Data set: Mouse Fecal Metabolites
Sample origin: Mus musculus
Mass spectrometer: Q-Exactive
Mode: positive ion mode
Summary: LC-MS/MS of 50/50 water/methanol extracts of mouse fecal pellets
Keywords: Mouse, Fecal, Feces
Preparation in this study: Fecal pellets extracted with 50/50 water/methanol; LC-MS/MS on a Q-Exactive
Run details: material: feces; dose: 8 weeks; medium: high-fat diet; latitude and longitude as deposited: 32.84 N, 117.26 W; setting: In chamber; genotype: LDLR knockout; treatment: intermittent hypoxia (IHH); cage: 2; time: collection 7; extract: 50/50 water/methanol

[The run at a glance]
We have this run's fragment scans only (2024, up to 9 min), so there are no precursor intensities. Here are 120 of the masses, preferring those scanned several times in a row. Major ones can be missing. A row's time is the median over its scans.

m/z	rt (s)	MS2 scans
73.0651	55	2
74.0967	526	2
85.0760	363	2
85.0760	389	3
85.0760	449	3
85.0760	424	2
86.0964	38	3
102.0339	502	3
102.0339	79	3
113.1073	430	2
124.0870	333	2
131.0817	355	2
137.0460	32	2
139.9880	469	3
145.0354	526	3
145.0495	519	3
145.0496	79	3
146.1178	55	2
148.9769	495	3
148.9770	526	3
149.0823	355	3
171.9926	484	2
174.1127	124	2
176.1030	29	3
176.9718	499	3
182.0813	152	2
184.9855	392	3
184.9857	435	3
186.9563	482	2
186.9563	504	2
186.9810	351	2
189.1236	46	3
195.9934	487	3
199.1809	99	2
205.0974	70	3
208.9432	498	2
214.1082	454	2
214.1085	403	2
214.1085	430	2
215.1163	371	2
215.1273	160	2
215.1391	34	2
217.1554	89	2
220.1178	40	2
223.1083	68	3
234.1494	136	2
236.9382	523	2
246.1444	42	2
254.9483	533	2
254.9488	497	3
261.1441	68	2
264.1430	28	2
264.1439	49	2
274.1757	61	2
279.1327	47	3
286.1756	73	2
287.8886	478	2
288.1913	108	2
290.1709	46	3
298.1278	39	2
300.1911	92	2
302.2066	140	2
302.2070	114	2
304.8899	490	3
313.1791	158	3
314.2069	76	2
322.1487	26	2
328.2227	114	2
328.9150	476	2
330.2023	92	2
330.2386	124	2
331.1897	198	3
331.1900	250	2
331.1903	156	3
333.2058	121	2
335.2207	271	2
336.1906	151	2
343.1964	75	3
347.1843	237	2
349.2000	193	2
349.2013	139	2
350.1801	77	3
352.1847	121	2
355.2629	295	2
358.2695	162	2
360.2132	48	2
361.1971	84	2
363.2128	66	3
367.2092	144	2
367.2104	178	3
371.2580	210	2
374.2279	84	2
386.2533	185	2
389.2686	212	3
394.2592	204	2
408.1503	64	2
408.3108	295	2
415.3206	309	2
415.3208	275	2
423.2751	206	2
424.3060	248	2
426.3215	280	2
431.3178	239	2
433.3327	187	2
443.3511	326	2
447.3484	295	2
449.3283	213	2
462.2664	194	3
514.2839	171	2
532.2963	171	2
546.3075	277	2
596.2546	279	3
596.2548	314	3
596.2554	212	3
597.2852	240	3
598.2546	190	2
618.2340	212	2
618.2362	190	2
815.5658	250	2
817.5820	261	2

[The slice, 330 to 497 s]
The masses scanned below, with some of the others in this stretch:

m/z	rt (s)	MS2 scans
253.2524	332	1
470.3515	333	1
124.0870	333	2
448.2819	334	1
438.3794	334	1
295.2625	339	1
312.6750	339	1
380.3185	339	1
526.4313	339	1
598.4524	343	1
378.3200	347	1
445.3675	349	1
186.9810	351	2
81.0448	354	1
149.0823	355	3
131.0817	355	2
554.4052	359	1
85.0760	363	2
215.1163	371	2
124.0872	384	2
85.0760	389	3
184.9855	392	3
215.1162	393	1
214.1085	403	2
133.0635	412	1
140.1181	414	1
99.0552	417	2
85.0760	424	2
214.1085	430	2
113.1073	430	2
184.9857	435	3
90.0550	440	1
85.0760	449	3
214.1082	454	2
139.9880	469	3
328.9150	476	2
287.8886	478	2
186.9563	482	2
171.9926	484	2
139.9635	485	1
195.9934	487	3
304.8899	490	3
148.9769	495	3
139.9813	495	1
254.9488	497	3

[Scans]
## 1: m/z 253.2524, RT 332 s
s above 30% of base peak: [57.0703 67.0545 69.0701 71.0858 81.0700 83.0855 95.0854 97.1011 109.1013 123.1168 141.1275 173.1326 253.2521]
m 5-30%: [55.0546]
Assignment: Ion formula C17H33O+; adduct and structure open.
Assigned peaks: 55.0546 = C4H7+; 57.0703 = C4H9+; 67.0545 = C5H7+; 69.0701 = C5H9+; 71.0858 = C5H11+; 81.0700 = C6H9+; 83.0855 = C6H11+; 95.0854 = C7H11+; 97.1011 = C7H13+; 109.1013 = C8H13+; 123.1168 = C9H15+; 141.1275 = C9H17O+; 253.2521 = C17H33O+ precursor

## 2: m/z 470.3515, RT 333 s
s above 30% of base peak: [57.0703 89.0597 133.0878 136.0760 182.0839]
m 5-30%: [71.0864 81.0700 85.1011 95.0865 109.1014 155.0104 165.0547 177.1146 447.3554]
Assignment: Low-mass fragments fit 109.1014 C8H13+, 95.0865 C7H11+, 89.0597 C4H9O2+, 85.1011 C6H13+, 81.0700 C6H9+, 71.0864 C5H11+, 57.0703 C4H9+. No confident formula. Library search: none.

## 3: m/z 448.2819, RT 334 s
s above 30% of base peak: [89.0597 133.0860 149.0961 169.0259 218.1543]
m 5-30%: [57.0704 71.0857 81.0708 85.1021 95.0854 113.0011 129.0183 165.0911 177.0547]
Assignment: Low-mass fragments fit 95.0854 C7H11+, 89.0597 C4H9O2+, 85.1021 C6H13+, 81.0708 C6H9+, 71.0857 C5H11+, 57.0704 C4H9+. Formula candidates: C22H43NO6P+ 0.45. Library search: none.

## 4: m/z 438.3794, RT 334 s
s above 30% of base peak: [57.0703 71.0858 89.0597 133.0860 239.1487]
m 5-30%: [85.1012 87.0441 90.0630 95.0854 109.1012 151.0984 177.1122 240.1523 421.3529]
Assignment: Likely formula C23H48O6 ([M+NH4]+, ion C23H52NO6+). Likely class: Organooxygen compounds.
Assigned peaks: 57.0703 = C4H9+; 71.0858 = C5H11+; 85.1012 = C6H13+; 87.0441 = C4H7O2+; 95.0854 = C7H11+; 109.1012 = C8H13+; 239.1487 = C10H23O6+; 421.3529 = C23H49O6+

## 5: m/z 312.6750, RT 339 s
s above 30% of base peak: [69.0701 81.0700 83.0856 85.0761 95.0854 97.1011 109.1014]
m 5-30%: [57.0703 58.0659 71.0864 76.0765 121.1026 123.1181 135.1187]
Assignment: Low-mass fragments fit 109.1014 C8H13+, 97.1011 C7H13+, 95.0854 C7H11+, 85.0761 C4H9N2+, 83.0856 C6H11+, 81.0700 C6H9+, 76.0765 C3H10NO+, 71.0864 C5H11+, 69.0701 C5H9+, 58.0659 C3H8N+, 57.0703 C4H9+. No confident formula. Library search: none.

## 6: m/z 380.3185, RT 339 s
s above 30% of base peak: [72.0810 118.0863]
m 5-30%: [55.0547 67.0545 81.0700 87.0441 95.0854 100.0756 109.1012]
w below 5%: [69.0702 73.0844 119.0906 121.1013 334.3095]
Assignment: Likely formula C23H41NO3 ([M+H]+, ion C23H42NO3+).
Assigned peaks: 55.0547 = C4H7+; 67.0545 = C5H7+; 72.0810 = C4H10N+; 81.0700 = C6H9+; 87.0441 = C4H7O2+; 95.0854 = C7H11+; 100.0756 = C5H10NO+; 109.1012 = C8H13+; 118.0863 = C5H12NO2+; 121.1013 = C9H13+; 334.3095 = C22H40NO+

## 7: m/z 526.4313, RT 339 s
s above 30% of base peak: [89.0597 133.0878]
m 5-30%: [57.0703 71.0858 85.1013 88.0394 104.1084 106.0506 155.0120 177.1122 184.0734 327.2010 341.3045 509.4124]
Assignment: Ion formula C27H60NO8+; adduct and structure open.
Assigned peaks: 57.0703 = C4H9+; 71.0858 = C5H11+; 85.1013 = C6H13+; 327.2010 = C14H31O8+

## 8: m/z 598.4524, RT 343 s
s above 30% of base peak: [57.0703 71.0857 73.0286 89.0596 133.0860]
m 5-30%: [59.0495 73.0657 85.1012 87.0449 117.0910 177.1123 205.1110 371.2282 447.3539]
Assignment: Likely formula C30H60O10 ([M+NH4]+, ion C30H64NO10+).
Assigned peaks: 57.0703 = C4H9+; 59.0495 = C3H7O+; 71.0857 = C5H11+; 73.0286 = C3H5O2+; 73.0657 = C4H9O+; 85.1012 = C6H13+; 87.0449 = C4H7O2+; 89.0596 = C4H9O2+; 117.0910 = C6H13O2+; 133.0860 = C6H13O3+; 177.1123 = C8H17O4+; 371.2282 = C16H35O9+
Chance of each structure for C30H60O10 [M+NH4]+: CCCCCCCCCCCCCOCCOCCOCCOCCOCCOCCOCCOCCOC=O (in silico), p=18%; CCCCCCCCCCCCCOCCOCCOCCOCCOCCOCCOCCOCCC(=O)O, p=4%; none of these, p=78%

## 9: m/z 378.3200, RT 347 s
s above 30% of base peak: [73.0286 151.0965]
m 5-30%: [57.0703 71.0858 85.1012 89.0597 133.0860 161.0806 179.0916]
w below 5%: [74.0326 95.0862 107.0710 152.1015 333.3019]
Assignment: Likely formula C20H40O5 ([M+NH4]+, ion C20H44NO5+).
Assigned peaks: 57.0703 = C4H9+; 71.0858 = C5H11+; 73.0286 = C3H5O2+; 85.1012 = C6H13+; 151.0965 = C6H15O4+; 161.0806 = C7H13O4+; 179.0916 = C7H15O5+
Chance of each structure for C20H40O5 [M+NH4]+: CCCCCCCCCCCCCOCCOCCOCCOC=O (in silico), p=17%; none of these, p=83%

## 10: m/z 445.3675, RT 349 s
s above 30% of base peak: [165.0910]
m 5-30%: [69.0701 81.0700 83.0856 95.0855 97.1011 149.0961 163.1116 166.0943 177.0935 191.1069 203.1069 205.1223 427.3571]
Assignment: Ion formula C29H49O3+; adduct and structure open.
Assigned peaks: 69.0701 = C5H9+; 81.0700 = C6H9+; 83.0856 = C6H11+; 95.0855 = C7H11+; 97.1011 = C7H13+; 149.0961 = C10H13O+; 163.1116 = C11H15O+; 165.0910 = C10H13O2+; 191.1069 = C12H15O2+; 203.1069 = C13H15O2+; 205.1223 = C13H17O2+; 427.3571 = C29H47O2+

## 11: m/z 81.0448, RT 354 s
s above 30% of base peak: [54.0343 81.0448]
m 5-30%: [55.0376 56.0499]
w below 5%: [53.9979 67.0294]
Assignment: Likely formula C4H4N2 ([M+H]+, ion C4H5N2+).
Assigned peaks: 54.0343 = C3H4N+; 81.0448 = C4H5N2+ precursor
Chance of each structure for C4H4N2 [M+H]+: Pyrimidine, c1cncnc1, p=10%; Pyrazine, c1cnccn1, p=10%; Pyridazine, c1ccnnc1, p=10%; none of these, p=70%

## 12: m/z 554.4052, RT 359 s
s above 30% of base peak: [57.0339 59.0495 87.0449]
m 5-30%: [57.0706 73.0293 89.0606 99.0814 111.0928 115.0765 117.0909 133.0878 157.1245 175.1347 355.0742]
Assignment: Low-mass fragments fit 115.0765 C6H11O2+, 111.0928 C6H11N2+, 99.0814 C6H11O+, 89.0606 C4H9O2+, 87.0449 C4H7O2+, 73.0293 C3H5O2+, 59.0495 C3H7O+, 57.0706 C4H9+, 57.0339 C3H5O+. No confident formula. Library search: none.

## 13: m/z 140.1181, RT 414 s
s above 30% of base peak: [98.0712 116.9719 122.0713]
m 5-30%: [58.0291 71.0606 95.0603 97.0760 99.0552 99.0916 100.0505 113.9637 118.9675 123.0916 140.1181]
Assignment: Likely formula C7H13N3 ([M+H]+, ion C7H14N3+).
Assigned peaks: 71.0606 = C3H7N2+; 95.0603 = C5H7N2+; 97.0760 = C5H9N2+; 98.0712 = C4H8N3+; 99.0916 = C5H11N2+; 123.0916 = C7H11N2+; 140.1181 = C7H14N3+ precursor

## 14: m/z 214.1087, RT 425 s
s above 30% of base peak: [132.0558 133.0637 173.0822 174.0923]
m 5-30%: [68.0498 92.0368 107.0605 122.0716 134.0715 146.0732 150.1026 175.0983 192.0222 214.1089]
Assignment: Ion formula C11H12N5+; adduct and structure open. This scan alone may not settle the call.
Assigned peaks: 68.0498 = C4H6N+; 107.0605 = C6H7N2+; 122.0716 = C6H8N3+; 132.0558 = C7H6N3+; 134.0715 = C7H8N3+; 173.0822 = C9H9N4+; 214.1089 = C11H12N5+ precursor

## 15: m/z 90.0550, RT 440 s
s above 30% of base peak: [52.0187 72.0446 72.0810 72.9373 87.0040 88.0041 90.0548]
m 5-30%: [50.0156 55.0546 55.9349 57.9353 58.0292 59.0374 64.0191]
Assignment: Likely formula C3H7NO2 ([M+H]+, ion C3H8NO2+). Much of the strong signal is not assigned to this ion.

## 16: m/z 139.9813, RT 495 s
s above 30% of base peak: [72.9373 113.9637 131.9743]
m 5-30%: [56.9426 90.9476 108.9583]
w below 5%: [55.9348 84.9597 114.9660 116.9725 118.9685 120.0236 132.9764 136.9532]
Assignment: Reads as inorganic or metal-containing ion.

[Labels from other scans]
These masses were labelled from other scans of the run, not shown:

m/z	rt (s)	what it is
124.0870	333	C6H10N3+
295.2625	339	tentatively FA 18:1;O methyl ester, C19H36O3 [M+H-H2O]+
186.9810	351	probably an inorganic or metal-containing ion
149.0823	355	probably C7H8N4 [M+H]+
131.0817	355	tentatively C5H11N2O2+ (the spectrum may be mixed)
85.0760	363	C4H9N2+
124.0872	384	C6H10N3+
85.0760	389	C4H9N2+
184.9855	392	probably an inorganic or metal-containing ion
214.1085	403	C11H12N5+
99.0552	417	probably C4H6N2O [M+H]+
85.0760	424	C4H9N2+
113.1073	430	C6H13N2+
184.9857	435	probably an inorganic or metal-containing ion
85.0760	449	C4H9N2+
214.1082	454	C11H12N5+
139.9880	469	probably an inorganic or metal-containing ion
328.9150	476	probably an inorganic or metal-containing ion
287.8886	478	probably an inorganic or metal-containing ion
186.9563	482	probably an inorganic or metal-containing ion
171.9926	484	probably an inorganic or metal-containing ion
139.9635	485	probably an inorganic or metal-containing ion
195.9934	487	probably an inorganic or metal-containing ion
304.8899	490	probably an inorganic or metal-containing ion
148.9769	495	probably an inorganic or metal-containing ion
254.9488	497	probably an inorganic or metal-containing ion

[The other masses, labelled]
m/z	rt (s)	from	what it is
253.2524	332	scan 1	C17H33O+
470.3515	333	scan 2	unlabelled
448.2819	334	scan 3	unlabelled
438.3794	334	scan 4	probably C23H48O6 [M+NH4]+, in a PEG-type series, so probably a contaminant
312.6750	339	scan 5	unlabelled
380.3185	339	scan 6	probably C23H41NO3 [M+H]+
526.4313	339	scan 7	C27H60NO8+, in a PEG-type series, so probably a contaminant
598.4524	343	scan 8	probably C30H60O10 [M+NH4]+
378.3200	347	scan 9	probably C20H40O5 [M+NH4]+
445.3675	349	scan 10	C29H49O3+
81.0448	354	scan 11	probably C4H4N2 [M+H]+
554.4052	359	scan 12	unlabelled
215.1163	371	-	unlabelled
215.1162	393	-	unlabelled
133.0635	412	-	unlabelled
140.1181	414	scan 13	probably C7H13N3 [M+H]+
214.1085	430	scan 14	probably C11H12N5+
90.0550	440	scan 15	probably C3H7NO2 [M+H]+ (the spectrum may be mixed)
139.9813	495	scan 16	probably an inorganic or metal-containing ion